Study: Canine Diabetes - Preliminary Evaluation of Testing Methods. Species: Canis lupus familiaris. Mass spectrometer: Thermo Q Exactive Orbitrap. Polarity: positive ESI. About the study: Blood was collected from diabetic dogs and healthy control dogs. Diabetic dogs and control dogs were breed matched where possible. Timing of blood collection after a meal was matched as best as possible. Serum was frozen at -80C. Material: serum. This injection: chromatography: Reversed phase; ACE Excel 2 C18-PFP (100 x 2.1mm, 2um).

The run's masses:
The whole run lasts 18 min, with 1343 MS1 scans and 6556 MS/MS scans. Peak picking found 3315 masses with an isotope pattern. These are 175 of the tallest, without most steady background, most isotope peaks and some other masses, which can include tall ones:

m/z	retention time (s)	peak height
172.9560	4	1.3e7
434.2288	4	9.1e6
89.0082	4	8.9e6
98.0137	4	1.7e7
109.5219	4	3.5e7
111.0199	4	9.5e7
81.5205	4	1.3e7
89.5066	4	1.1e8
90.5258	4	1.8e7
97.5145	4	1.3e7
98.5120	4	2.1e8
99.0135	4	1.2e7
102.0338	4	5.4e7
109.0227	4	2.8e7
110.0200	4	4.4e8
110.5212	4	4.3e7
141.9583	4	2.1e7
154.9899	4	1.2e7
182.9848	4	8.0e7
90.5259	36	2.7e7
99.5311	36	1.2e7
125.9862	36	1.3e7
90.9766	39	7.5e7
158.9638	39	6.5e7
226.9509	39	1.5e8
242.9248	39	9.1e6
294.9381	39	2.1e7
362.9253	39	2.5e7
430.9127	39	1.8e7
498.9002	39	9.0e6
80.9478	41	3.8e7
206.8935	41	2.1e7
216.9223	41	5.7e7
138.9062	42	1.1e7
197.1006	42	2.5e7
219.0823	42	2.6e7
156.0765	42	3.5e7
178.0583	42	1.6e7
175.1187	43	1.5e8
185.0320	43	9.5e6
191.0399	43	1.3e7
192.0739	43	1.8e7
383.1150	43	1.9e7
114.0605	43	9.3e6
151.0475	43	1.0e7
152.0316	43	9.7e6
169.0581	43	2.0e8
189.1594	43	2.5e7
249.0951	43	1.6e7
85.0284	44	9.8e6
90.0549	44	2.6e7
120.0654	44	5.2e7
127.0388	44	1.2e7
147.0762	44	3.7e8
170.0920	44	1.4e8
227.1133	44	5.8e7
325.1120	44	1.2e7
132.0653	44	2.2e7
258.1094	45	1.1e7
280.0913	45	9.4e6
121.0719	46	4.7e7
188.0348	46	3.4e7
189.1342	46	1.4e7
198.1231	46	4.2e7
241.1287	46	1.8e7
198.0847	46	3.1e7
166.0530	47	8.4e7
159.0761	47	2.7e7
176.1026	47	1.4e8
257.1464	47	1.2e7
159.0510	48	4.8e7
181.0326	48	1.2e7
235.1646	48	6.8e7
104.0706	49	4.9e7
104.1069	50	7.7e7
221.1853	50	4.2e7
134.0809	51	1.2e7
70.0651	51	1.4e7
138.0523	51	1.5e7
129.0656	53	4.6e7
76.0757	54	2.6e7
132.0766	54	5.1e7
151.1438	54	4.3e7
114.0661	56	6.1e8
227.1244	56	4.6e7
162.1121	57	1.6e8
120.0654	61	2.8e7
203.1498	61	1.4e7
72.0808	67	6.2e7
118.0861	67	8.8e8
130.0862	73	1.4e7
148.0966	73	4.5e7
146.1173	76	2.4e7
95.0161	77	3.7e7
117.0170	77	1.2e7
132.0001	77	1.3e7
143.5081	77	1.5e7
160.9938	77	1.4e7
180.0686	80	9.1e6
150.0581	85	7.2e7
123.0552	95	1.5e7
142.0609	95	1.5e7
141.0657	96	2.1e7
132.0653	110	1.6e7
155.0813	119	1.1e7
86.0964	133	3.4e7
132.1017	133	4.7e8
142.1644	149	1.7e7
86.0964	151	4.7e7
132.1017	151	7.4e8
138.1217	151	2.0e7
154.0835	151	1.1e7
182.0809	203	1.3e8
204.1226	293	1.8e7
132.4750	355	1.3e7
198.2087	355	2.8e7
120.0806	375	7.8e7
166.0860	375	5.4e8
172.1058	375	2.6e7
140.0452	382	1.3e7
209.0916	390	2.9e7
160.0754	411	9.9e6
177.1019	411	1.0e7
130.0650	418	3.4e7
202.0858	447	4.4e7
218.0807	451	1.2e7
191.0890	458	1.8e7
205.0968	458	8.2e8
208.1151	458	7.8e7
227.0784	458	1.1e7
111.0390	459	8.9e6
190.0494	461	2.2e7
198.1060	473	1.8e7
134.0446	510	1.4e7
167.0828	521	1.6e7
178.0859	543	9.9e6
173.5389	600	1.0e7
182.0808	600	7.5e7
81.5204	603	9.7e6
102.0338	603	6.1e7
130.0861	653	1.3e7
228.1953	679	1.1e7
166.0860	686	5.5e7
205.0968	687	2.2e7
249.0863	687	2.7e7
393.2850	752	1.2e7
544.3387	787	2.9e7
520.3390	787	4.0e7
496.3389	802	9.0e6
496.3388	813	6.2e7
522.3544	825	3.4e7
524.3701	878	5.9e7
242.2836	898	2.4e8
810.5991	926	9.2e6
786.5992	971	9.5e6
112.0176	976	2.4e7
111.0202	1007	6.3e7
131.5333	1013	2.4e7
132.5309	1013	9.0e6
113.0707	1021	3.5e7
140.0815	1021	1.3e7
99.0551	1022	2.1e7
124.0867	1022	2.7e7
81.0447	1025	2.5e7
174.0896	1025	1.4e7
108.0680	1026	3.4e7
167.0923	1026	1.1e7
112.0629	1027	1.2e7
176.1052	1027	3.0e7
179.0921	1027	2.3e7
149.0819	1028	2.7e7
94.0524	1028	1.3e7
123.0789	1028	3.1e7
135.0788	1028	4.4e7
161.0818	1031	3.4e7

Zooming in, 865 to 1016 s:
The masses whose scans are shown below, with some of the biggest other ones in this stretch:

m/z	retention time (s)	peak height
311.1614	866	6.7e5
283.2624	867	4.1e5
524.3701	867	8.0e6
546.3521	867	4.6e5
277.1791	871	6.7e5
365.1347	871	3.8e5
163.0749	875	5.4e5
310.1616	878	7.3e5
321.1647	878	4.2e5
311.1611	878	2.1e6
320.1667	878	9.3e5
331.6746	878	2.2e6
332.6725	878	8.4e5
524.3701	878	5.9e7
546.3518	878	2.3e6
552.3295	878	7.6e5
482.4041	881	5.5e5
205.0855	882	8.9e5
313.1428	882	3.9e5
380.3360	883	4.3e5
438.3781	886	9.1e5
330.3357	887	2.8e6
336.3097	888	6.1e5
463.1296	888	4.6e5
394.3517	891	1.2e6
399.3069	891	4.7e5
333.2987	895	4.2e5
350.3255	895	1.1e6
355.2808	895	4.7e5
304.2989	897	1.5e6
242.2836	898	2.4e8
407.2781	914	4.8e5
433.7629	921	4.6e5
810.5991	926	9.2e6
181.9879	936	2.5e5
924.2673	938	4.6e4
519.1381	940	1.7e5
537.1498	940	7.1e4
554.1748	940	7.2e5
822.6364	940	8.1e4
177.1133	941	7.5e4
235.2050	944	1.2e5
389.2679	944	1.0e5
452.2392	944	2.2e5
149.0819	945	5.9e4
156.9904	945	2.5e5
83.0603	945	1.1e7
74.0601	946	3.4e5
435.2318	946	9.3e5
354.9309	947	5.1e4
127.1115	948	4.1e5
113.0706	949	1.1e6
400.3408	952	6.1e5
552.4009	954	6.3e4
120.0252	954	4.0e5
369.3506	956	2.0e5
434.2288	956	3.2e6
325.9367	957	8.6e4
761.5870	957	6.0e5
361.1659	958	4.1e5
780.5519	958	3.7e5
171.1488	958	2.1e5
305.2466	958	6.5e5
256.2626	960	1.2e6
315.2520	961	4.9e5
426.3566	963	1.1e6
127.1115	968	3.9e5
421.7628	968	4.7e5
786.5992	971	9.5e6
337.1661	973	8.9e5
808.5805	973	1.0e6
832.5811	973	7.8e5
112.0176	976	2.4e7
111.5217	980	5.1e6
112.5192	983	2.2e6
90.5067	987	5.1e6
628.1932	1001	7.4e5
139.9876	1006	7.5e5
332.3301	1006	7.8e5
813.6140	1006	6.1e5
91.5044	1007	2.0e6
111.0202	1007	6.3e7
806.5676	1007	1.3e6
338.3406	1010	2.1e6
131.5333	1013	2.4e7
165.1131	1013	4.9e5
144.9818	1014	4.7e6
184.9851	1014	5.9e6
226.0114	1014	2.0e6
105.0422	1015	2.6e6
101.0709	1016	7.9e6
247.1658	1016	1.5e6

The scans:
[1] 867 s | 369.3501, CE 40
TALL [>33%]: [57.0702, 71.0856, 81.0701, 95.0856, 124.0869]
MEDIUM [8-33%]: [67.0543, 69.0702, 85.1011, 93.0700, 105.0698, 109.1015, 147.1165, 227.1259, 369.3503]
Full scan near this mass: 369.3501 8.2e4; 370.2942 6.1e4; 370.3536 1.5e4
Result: Tentative composition C27H45+. Estimated probability 0.76.
Assigned peaks:
m/z 369.3503 C27H45+ (precursor)
m/z 147.1165 C11H15+
m/z 109.1015 C8H13+
m/z 105.0698 C8H9+
m/z 95.0856 C7H11+
m/z 93.0700 C7H9+
m/z 85.1011 C6H13+
m/z 81.0701 C6H9+
m/z 71.0856 C5H11+
m/z 69.0702 C5H9+
m/z 67.0543 C5H7+
m/z 57.0702 C4H9+

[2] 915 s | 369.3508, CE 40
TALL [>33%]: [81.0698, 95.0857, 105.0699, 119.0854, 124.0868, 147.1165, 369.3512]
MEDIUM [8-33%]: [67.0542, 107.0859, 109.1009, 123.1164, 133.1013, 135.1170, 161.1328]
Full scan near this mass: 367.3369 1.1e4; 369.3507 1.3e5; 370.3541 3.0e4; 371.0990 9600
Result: Ion formula C27H45+; adduct and structure open. Estimated probability 1.00. Class: Steroids and steroid derivatives.
Ranked candidates:
Cholestan-3-One, CC(C)CCCC(C)C1CCC2C3CCC4CC(=O)CCC4(C)C3CCC12C as [M+H-H2O]+, p=0.18
5-beta-cholestan-3-beta,6-beta-diol, CC(C)CCCC(C)C1CCC2C3CC(O)C4CC(O)CCC4(C)C3CCC12C as [M+H-2H2O]+, p=0.07
5beta-cholestane-3alpha,7alpha-diol, CC(C)CCCC(C)C1CCC2C3C(O)CC4CC(O)CCC4(C)C3CCC12C as [M+H-2H2O]+, p=0.06
5alpha-Hydroxycholesterol, CC(C)CCCC(C)C1CCC2C3CCC4(O)CC(O)CCC4(C)C3CCC12C as [M+H-2H2O]+, p=0.06
CC(C)CCCC(C)C1CCC2C3CCC4CC(O)CC(O)C4(C)C3CCC12C as [M+H-2H2O]+, p=0.05
other, p=0.58
Assigned peaks:
m/z 369.3512 C27H45+ (precursor)
m/z 161.1328 C12H17+
m/z 147.1165 C11H15+
m/z 135.1170 C10H15+
m/z 133.1013 C10H13+
m/z 123.1164 C9H15+
m/z 119.0854 C9H11+
m/z 109.1009 C8H13+
m/z 107.0859 C8H11+
m/z 105.0699 C8H9+
m/z 95.0857 C7H11+
m/z 81.0698 C6H9+
m/z 67.0542 C5H7+

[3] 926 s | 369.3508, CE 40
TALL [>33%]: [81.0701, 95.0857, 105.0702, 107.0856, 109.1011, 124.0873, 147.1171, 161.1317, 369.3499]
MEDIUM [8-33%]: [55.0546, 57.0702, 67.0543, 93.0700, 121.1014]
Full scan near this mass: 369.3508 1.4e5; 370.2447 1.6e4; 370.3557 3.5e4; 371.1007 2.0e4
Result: Ion formula C27H45+; adduct and structure open. Estimated probability 1.00. Class: Steroids and steroid derivatives.
Ranked candidates:
Cholestan-3-One, CC(C)CCCC(C)C1CCC2C3CCC4CC(=O)CCC4(C)C3CCC12C as [M+H-H2O]+, p=0.18
5-beta-cholestan-3-beta,6-beta-diol, CC(C)CCCC(C)C1CCC2C3CC(O)C4CC(O)CCC4(C)C3CCC12C as [M+H-2H2O]+, p=0.07
5beta-cholestane-3alpha,7alpha-diol, CC(C)CCCC(C)C1CCC2C3C(O)CC4CC(O)CCC4(C)C3CCC12C as [M+H-2H2O]+, p=0.06
5alpha-Hydroxycholesterol, CC(C)CCCC(C)C1CCC2C3CCC4(O)CC(O)CCC4(C)C3CCC12C as [M+H-2H2O]+, p=0.06
CC(C)CCCC(C)C1CCC2C3CCC4CC(O)CC(O)C4(C)C3CCC12C as [M+H-2H2O]+, p=0.05
other, p=0.58
Assigned peaks:
m/z 369.3499 C27H45+ (precursor)
m/z 161.1317 C12H17+
m/z 147.1171 C11H15+
m/z 121.1014 C9H13+
m/z 109.1011 C8H13+
m/z 107.0856 C8H11+
m/z 105.0702 C8H9+
m/z 95.0857 C7H11+
m/z 93.0700 C7H9+
m/z 81.0701 C6H9+
m/z 67.0543 C5H7+
m/z 57.0702 C4H9+
m/z 55.0546 C4H7+

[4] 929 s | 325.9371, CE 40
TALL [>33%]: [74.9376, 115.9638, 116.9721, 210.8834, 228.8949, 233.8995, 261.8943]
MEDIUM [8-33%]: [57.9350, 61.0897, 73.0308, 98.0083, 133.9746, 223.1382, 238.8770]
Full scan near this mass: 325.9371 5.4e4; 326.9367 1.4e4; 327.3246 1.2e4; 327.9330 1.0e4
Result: Reads as inorganic or metal-containing ion. Estimated probability 0.80.

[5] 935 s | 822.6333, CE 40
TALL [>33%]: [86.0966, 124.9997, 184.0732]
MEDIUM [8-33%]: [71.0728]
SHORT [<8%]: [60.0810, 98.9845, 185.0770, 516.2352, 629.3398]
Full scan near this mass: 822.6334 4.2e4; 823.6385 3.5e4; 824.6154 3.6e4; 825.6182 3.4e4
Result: [M+H]+ of PC O-40:5, C48H88NO7P (rule-based lipid annotation).
Assigned peaks:
m/z 184.0732 C5H15NO4P+
m/z 124.9997 C2H6O4P+
m/z 98.9845 H4O4P+
m/z 86.0966 C5H12N+
m/z 60.0810 C3H10N+

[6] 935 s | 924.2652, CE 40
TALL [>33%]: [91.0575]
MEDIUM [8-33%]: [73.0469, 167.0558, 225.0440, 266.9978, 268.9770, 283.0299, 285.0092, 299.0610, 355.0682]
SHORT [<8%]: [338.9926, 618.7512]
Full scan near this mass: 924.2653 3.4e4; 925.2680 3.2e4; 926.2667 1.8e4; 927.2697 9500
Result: Reads as siloxane background ion. Estimated probability 0.95.

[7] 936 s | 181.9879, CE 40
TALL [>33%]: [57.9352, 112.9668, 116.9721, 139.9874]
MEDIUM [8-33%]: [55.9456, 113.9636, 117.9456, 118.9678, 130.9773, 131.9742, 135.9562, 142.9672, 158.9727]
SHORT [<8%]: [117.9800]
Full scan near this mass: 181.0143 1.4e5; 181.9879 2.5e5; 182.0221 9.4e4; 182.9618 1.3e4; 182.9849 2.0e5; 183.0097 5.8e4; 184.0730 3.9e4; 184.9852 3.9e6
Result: Reads as inorganic or metal-containing ion. Estimated probability 0.80.

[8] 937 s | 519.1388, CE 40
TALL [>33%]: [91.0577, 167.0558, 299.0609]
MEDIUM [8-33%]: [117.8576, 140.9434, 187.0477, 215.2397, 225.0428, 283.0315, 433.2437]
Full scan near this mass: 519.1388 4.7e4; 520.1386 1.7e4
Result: Reads as siloxane background ion. Estimated probability 0.95.

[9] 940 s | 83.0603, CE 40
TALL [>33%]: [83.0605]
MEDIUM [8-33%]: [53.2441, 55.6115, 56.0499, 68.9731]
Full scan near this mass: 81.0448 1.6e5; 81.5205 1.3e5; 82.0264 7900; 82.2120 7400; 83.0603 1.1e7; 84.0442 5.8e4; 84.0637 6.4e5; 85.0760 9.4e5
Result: Likely formula C4H6N2 ([M+H]+, ion C4H7N2+).

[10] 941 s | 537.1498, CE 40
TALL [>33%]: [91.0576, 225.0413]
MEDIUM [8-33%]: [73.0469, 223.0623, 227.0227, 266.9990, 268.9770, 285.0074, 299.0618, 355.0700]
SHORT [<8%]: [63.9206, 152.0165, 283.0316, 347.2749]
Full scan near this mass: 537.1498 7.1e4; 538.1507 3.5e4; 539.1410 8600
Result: Reads as siloxane background ion. Estimated probability 0.95.

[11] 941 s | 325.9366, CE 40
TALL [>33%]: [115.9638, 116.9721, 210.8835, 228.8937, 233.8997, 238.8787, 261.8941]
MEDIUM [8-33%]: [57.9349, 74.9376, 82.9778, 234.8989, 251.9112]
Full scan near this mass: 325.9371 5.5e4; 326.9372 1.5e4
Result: Reads as inorganic or metal-containing ion. Estimated probability 0.80.

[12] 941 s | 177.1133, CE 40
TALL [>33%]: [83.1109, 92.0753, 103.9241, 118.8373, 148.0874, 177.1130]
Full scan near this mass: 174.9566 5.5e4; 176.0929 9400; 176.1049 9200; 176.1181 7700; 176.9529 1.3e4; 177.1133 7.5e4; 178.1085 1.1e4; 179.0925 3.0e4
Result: Tentative composition C9H13N4+. Another ion of the same compound would help confirm this. Much of the strong signal is not assigned to this ion.

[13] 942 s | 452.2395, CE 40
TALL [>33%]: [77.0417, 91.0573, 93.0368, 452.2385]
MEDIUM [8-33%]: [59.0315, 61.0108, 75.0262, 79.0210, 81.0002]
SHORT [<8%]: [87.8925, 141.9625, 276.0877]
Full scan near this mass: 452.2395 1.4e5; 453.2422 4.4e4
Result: Tentative formulas, best first: C23H38N3O2S2+, score 0.45.

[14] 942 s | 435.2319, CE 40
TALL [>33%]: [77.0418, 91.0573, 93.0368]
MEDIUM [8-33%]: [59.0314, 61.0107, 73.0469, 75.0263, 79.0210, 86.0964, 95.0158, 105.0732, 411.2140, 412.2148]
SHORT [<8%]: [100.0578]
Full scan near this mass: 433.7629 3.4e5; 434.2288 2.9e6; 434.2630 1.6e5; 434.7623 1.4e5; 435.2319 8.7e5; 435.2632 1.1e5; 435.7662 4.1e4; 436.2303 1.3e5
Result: Not annotated.

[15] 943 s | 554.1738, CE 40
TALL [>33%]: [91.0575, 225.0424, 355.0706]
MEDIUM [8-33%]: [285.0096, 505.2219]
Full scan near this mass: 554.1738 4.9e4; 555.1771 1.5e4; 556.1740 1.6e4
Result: Reads as siloxane background ion. Estimated probability 0.95.

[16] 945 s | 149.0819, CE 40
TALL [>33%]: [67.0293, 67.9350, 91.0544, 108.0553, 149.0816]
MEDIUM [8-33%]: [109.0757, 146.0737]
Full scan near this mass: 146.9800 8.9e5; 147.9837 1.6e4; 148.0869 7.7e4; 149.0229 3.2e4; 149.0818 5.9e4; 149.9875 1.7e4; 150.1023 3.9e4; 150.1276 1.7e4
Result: Ion formula C7H9N4+; adduct and structure open. Estimated probability 1.00.
Assigned peaks:
m/z 149.0816 C7H9N4+ (precursor)
m/z 109.0757 C6H9N2+ (loss of CN2)
m/z 108.0553 C5H6N3+ (loss of C2H3N)
m/z 67.0293 C3H3N2+ (loss of C4H6N2)

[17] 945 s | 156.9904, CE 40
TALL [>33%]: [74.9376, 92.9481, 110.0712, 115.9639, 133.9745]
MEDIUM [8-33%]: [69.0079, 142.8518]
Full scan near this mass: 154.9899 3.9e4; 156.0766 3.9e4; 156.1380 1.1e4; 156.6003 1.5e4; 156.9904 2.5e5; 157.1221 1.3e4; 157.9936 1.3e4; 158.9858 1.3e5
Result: Reads as inorganic or metal-containing ion. Estimated probability 0.80.

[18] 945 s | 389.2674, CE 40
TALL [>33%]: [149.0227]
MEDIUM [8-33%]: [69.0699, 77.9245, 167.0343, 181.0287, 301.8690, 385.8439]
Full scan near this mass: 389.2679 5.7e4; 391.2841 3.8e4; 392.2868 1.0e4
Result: Likely formula C24H36O4 ([M+H]+, ion C24H37O4+). Estimated probability 0.84. Class: Benzene and substituted derivatives.
Ranked candidates for C24H36O4 [M+H]+:
2-O-(2-cyclohexylethyl) 1-O-octyl benzene-1,2-dicarboxylate, CCCCCCCCOC(=O)c1ccccc1C(=O)OCCC1CCCCC1, p=0.13
CCCCC(CC)COC(=O)c1ccccc1C(=O)OCCC1CCCCC1, p=0.13
2-O-(2-ethylcyclohexyl) 1-O-octyl benzene-1,2-dicarboxylate, CCCCCCCCOC(=O)c1ccccc1C(=O)OC1CCCCC1CC, p=0.05
other, p=0.69
Assigned peaks:
m/z 167.0343 C8H7O4+
m/z 149.0227 C8H5O3+
m/z 69.0699 C5H9+

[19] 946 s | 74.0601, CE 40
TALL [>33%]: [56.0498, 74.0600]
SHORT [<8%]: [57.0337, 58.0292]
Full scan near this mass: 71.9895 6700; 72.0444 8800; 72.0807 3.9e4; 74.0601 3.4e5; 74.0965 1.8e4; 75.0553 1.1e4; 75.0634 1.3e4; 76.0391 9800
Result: Likely formula C3H7NO ([M+H]+, ion C3H8NO+). Estimated probability 0.95.
Ranked candidates for C3H7NO [M+H]+:
Aminoacetone, CC(=O)CN, p=0.27
Acetone oxime, CC(C)=NO, p=0.06
N-Methylacetamide, CNC(C)=O, p=0.03
3-Aminopropanal, NCCC=O, p=0.03
other, p=0.61
Assigned peaks:
m/z 74.0600 C3H8NO+ (precursor)
m/z 57.0337 C3H5O+ (loss of NH3)
m/z 56.0498 C3H6N+ (loss of H2O)

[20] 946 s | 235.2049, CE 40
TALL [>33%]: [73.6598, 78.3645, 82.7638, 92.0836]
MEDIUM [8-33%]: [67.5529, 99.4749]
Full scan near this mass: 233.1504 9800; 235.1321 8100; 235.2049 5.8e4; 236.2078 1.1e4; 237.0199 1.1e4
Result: Tentative composition C16H27O+. A better scan would help confirm this. Much of the strong signal is not assigned to this ion.

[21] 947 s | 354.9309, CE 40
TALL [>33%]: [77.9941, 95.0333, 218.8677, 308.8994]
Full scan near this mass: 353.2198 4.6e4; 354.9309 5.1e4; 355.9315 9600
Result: Reads as inorganic or metal-containing ion. A better scan would help confirm this. Estimated probability 0.78.

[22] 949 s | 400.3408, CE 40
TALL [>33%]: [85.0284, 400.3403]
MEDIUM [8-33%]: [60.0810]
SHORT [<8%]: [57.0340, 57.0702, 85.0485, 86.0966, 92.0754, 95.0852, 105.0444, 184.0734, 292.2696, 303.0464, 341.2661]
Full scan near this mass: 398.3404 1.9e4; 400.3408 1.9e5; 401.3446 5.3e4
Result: Ion formula C23H46NO4+; adduct and structure open. Estimated probability 1.00. Class: Fatty Acyls.
Assigned peaks:
m/z 400.3403 C23H46NO4+ (precursor)
m/z 85.0284 C4H5O2+
m/z 60.0810 C3H10N+
m/z 57.0340 C3H5O+

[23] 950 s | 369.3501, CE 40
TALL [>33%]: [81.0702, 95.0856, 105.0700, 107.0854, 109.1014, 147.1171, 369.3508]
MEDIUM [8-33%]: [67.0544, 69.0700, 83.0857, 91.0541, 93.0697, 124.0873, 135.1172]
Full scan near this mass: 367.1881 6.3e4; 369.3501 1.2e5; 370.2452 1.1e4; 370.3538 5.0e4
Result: Ion formula C27H45+; adduct and structure open. Estimated probability 1.00. Class: Steroids and steroid derivatives.
Assigned peaks:
m/z 369.3508 C27H45+ (precursor)
m/z 147.1171 C11H15+
m/z 135.1172 C10H15+
m/z 109.1014 C8H13+
m/z 107.0854 C8H11+
m/z 105.0700 C8H9+
m/z 95.0856 C7H11+
m/z 93.0697 C7H9+
m/z 91.0541 C7H7+
m/z 83.0857 C6H11+
m/z 81.0702 C6H9+
m/z 69.0700 C5H9+
m/z 67.0544 C5H7+

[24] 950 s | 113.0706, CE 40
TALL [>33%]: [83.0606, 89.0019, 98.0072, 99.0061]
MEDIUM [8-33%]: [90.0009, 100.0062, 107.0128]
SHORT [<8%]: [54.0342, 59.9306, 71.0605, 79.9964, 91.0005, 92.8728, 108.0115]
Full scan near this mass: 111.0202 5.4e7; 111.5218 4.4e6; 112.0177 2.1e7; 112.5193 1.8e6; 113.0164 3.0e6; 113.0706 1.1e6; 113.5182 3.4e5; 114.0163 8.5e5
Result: Tentative composition C5H9N2O+. The call may need more than this one scan. Much of the strong signal is not assigned to this ion. The spectrum may be mixed.

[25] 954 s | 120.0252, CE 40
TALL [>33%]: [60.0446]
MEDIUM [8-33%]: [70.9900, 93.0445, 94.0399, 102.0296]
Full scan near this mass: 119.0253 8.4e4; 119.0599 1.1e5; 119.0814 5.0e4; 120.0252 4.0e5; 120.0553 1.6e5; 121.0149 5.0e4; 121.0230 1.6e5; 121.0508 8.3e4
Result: No confident match or formula.

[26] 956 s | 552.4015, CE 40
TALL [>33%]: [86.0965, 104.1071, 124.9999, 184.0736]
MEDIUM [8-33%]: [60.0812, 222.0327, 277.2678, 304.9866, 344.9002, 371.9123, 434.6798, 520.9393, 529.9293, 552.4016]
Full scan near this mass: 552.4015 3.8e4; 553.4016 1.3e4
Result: Lipid: LPC 20:0 (C28H58NO7P, [M+H]+).
Assigned peaks:
m/z 552.4016 C28H59NO7P+ (precursor)
m/z 184.0736 C5H15NO4P+
m/z 124.9999 C2H6O4P+
m/z 104.1071 C5H14NO+
m/z 86.0965 C5H12N+
m/z 60.0812 C3H10N+

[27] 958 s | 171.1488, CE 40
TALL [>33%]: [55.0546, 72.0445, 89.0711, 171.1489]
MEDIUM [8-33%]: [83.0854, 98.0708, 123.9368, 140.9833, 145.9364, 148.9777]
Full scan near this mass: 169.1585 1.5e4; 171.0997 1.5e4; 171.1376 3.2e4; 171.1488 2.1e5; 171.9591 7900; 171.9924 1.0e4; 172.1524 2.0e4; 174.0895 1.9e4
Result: Likely formula C9H18N2O ([M+H]+, ion C9H19N2O+). Estimated probability 0.87.
Ranked candidates for C9H18N2O [M+H]+:
3-Cyclohexyl-1,1-dimethylurea, CN(C)C(=O)NC1CCCCC1, p=0.27
other, p=0.73
Assigned peaks:
m/z 171.1489 C9H19N2O+ (precursor)
m/z 89.0711 C3H9N2O+ (loss of C6H10)
m/z 83.0854 C6H11+ (loss of C3H8N2O)
m/z 72.0445 C3H6NO+ (loss of C6H13N)
m/z 55.0546 C4H7+

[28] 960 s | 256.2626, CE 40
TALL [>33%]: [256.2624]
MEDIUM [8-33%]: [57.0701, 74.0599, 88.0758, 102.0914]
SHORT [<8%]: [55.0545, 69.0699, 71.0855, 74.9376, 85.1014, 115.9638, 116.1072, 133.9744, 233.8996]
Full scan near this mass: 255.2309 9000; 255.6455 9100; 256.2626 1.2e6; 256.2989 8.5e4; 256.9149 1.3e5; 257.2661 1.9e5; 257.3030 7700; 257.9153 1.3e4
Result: Likely Palmitamide, CCCCCCCCCCCCCCCC(N)=O or a close isomer (C16H33NO, [M+H]+). Estimated probability 0.71. Class: Fatty Acyls.
Assigned peaks:
m/z 256.2624 C16H34NO+ (precursor)
m/z 116.1072 C6H14NO+
m/z 102.0914 C5H12NO+
m/z 88.0758 C4H10NO+
m/z 85.1014 C6H13+
m/z 74.0599 C3H8NO+
m/z 71.0855 C5H11+
m/z 69.0699 C5H9+
m/z 57.0701 C4H9+
m/z 55.0545 C4H7+

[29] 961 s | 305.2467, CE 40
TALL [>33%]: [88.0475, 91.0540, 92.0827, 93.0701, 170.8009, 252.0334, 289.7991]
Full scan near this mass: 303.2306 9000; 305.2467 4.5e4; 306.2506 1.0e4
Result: Tentative composition C20H33O2+. Much of the strong signal is not assigned to this ion.

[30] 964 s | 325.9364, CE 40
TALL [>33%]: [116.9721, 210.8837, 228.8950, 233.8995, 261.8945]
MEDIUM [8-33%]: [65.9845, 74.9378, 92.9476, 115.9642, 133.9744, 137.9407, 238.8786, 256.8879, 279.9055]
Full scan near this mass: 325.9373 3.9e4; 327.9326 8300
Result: Reads as inorganic or metal-containing ion. Estimated probability 0.80.

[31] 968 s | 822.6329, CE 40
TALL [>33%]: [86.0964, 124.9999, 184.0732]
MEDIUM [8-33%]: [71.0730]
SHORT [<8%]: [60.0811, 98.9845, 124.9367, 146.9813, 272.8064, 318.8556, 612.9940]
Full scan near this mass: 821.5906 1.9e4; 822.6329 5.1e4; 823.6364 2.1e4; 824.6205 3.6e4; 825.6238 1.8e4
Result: Likely the lipid PC O-40:5 (C48H88NO7P, [M+H]+). Estimated probability 0.88.
Assigned peaks:
m/z 184.0732 C5H15NO4P+
m/z 124.9999 C2H6O4P+
m/z 86.0964 C5H12N+
m/z 60.0811 C3H10N+

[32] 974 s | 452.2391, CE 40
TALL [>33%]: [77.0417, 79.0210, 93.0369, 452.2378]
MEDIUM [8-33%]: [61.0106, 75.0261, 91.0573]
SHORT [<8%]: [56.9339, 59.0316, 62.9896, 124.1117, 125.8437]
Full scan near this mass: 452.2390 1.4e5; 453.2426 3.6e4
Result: Tentative formulas, best first: C23H38N3O2S2+, score 0.46.

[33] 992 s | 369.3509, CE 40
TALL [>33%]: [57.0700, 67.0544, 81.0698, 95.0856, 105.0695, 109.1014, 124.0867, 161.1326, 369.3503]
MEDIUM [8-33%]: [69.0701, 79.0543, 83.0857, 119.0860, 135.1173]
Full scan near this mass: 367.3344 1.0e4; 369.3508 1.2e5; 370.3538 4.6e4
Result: Ion formula C27H45+; adduct and structure open. Estimated probability 1.00. Class: Steroids and steroid derivatives.
Ranked candidates:
Cholestan-3-One, CC(C)CCCC(C)C1CCC2C3CCC4CC(=O)CCC4(C)C3CCC12C as [M+H-H2O]+, p=0.18
5-beta-cholestan-3-beta,6-beta-diol, CC(C)CCCC(C)C1CCC2C3CC(O)C4CC(O)CCC4(C)C3CCC12C as [M+H-2H2O]+, p=0.07
5beta-cholestane-3alpha,7alpha-diol, CC(C)CCCC(C)C1CCC2C3C(O)CC4CC(O)CCC4(C)C3CCC12C as [M+H-2H2O]+, p=0.06
5alpha-Hydroxycholesterol, CC(C)CCCC(C)C1CCC2C3CCC4(O)CC(O)CCC4(C)C3CCC12C as [M+H-2H2O]+, p=0.06
CC(C)CCCC(C)C1CCC2C3CCC4CC(O)CC(O)C4(C)C3CCC12C as [M+H-2H2O]+, p=0.05
other, p=0.58
Assigned peaks:
m/z 369.3503 C27H45+ (precursor)
m/z 161.1326 C12H17+
m/z 135.1173 C10H15+
m/z 119.0860 C9H11+
m/z 109.1014 C8H13+
m/z 105.0695 C8H9+
m/z 95.0856 C7H11+
m/z 83.0857 C6H11+
m/z 81.0698 C6H9+
m/z 79.0543 C6H7+
m/z 69.0701 C5H9+
m/z 67.0544 C5H7+
m/z 57.0700 C4H9+

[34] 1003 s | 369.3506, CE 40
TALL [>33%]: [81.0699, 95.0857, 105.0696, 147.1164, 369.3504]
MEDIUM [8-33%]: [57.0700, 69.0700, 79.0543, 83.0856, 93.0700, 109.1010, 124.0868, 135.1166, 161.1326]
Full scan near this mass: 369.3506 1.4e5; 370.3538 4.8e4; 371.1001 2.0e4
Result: Ion formula C27H45+; adduct and structure open. Estimated probability 1.00. Class: Steroids and steroid derivatives.
Ranked candidates:
Cholestan-3-One, CC(C)CCCC(C)C1CCC2C3CCC4CC(=O)CCC4(C)C3CCC12C as [M+H-H2O]+, p=0.18
5-beta-cholestan-3-beta,6-beta-diol, CC(C)CCCC(C)C1CCC2C3CC(O)C4CC(O)CCC4(C)C3CCC12C as [M+H-2H2O]+, p=0.07
5beta-cholestane-3alpha,7alpha-diol, CC(C)CCCC(C)C1CCC2C3C(O)CC4CC(O)CCC4(C)C3CCC12C as [M+H-2H2O]+, p=0.06
5alpha-Hydroxycholesterol, CC(C)CCCC(C)C1CCC2C3CCC4(O)CC(O)CCC4(C)C3CCC12C as [M+H-2H2O]+, p=0.06
CC(C)CCCC(C)C1CCC2C3CCC4CC(O)CC(O)C4(C)C3CCC12C as [M+H-2H2O]+, p=0.05
other, p=0.58
Assigned peaks:
m/z 369.3504 C27H45+ (precursor)
m/z 161.1326 C12H17+
m/z 147.1164 C11H15+
m/z 135.1166 C10H15+
m/z 109.1010 C8H13+
m/z 105.0696 C8H9+
m/z 95.0857 C7H11+
m/z 93.0700 C7H9+
m/z 83.0856 C6H11+
m/z 81.0699 C6H9+
m/z 79.0543 C6H7+
m/z 69.0700 C5H9+
m/z 57.0700 C4H9+

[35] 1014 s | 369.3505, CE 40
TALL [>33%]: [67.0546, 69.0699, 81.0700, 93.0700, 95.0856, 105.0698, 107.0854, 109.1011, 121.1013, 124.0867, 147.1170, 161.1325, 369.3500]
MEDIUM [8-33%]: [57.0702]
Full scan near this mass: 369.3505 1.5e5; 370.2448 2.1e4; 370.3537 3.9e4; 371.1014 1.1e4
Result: Ion formula C27H45+; adduct and structure open. Estimated probability 1.00. Class: Steroids and steroid derivatives.
Ranked candidates:
Cholestan-3-One, CC(C)CCCC(C)C1CCC2C3CCC4CC(=O)CCC4(C)C3CCC12C as [M+H-H2O]+, p=0.18
5-beta-cholestan-3-beta,6-beta-diol, CC(C)CCCC(C)C1CCC2C3CC(O)C4CC(O)CCC4(C)C3CCC12C as [M+H-2H2O]+, p=0.07
5beta-cholestane-3alpha,7alpha-diol, CC(C)CCCC(C)C1CCC2C3C(O)CC4CC(O)CCC4(C)C3CCC12C as [M+H-2H2O]+, p=0.06
5alpha-Hydroxycholesterol, CC(C)CCCC(C)C1CCC2C3CCC4(O)CC(O)CCC4(C)C3CCC12C as [M+H-2H2O]+, p=0.06
CC(C)CCCC(C)C1CCC2C3CCC4CC(O)CC(O)C4(C)C3CCC12C as [M+H-2H2O]+, p=0.05
other, p=0.58
Assigned peaks:
m/z 369.3500 C27H45+ (precursor)
m/z 161.1325 C12H17+
m/z 147.1170 C11H15+
m/z 121.1013 C9H13+
m/z 109.1011 C8H13+
m/z 107.0854 C8H11+
m/z 105.0698 C8H9+
m/z 95.0856 C7H11+
m/z 93.0700 C7H9+
m/z 81.0700 C6H9+
m/z 69.0699 C5H9+
m/z 67.0546 C5H7+
m/z 57.0702 C4H9+

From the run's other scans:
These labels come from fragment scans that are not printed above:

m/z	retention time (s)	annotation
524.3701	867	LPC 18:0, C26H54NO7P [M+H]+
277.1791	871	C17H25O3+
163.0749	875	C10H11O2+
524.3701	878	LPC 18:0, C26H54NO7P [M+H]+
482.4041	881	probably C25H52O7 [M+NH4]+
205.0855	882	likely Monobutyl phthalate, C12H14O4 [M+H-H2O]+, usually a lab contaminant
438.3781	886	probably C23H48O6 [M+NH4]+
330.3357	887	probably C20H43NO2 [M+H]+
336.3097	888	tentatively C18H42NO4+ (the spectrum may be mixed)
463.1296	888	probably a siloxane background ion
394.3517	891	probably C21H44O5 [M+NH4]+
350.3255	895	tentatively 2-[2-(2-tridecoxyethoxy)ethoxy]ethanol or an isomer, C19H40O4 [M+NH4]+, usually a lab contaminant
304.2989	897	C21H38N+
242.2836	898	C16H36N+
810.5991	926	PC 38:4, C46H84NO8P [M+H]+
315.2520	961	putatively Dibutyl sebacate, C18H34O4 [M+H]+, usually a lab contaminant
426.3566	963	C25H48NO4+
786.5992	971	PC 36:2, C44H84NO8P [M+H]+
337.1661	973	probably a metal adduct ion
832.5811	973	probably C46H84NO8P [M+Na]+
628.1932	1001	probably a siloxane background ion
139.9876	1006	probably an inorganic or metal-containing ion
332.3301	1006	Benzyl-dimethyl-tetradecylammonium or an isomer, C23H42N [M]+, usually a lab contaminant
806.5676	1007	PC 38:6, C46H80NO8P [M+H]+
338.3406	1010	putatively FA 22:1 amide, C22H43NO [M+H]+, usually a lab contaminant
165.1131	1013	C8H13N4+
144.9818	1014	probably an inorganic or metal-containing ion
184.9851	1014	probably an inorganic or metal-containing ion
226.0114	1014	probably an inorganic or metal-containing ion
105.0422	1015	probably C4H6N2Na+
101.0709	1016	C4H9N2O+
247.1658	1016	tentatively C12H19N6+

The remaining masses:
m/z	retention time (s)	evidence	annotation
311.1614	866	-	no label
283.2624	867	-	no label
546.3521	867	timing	probably [M+Na]+ of the molecule that gives 524.3701 (LPC 18:0)
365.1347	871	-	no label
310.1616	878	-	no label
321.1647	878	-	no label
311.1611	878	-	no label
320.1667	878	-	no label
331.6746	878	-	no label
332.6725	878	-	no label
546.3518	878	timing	probably [M+Na]+ of the molecule that gives 524.3701 (LPC 18:0)
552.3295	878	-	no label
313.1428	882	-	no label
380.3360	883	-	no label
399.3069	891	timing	probably [M+Na]+ of the molecule that gives 394.3517 (C21H44O5)
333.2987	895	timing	probably [M+H]+ of the molecule that gives 350.3255 (tentatively 2-[2-(2-tridecoxyethoxy)ethoxy]ethanol or an isomer), usually a lab contaminant
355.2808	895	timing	probably [M+Na]+ of the molecule that gives 350.3255 (tentatively 2-[2-(2-tridecoxyethoxy)ethoxy]ethanol or an isomer), usually a lab contaminant
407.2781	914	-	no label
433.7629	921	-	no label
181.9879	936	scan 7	probably an inorganic or metal-containing ion
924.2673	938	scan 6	probably a siloxane background ion
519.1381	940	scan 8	probably a siloxane background ion
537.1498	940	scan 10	probably a siloxane background ion
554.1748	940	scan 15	probably a siloxane background ion
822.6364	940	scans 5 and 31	PC O-40:5, C48H88NO7P [M+H]+
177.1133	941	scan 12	tentatively C9H13N4+ (the spectrum may be mixed)
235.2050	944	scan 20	tentatively C16H27O+ (the spectrum may be mixed)
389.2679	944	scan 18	probably C24H36O4 [M+H]+
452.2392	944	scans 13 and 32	no label
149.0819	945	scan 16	C7H9N4+
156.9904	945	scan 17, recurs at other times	probably an inorganic or metal-containing ion (perhaps background, or a peak's tail)
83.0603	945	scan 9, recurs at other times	probably C4H6N2 [M+H]+ (perhaps background, or a peak's tail)
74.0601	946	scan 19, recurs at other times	probably C3H7NO [M+H]+ (perhaps background, or a peak's tail)
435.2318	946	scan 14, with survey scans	probably an isotope peak of 434.2288
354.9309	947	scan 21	probably an inorganic or metal-containing ion
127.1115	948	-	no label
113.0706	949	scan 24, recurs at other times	tentatively C5H9N2O+ (the spectrum may be mixed) (perhaps background, or a peak's tail)
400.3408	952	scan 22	C23H46NO4+
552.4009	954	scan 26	LPC 20:0, C28H58NO7P [M+H]+
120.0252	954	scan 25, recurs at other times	no label (perhaps background, or a peak's tail)
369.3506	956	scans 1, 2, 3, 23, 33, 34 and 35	tentatively C27H45+
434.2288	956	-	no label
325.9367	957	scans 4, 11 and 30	probably an inorganic or metal-containing ion
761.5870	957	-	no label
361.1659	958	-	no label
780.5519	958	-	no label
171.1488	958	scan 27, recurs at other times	probably C9H18N2O [M+H]+ (perhaps background, or a peak's tail)
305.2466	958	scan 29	tentatively C20H33O2+ (the spectrum may be mixed)
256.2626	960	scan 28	likely Palmitamide or an isomer, C16H33NO [M+H]+, usually a lab contaminant
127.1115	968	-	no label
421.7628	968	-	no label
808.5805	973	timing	probably [M+Na]+ of the molecule that gives 786.5992 (PC 36:2)
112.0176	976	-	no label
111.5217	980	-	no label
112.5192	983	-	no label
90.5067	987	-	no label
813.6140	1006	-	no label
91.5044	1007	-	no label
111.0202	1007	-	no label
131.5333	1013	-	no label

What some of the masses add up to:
- At 867 s, 2 masses probably come from one molecule, LPC 18:0 (C26H54NO7P): 524.3701 [M+H]+ and 546.3521 [M+Na]+.
- At 878 s, 2 masses probably come from one molecule, LPC 18:0 (C26H54NO7P): 524.3701 [M+H]+ and 546.3518 [M+Na]+.
- At 891 s, 2 masses probably come from one molecule, C21H44O5: 394.3517 [M+NH4]+ and 399.3069 [M+Na]+.
- At 895 s, 3 masses probably come from one molecule, tentatively 2-[2-(2-tridecoxyethoxy)ethoxy]ethanol or an isomer (C19H40O4), usually a lab contaminant: 350.3255 [M+NH4]+, 333.2987 [M+H]+ and 355.2808 [M+Na]+.
- At 971 s, 2 masses probably come from one molecule, PC 36:2 (C44H84NO8P): 786.5992 [M+H]+ and 808.5805 [M+Na]+.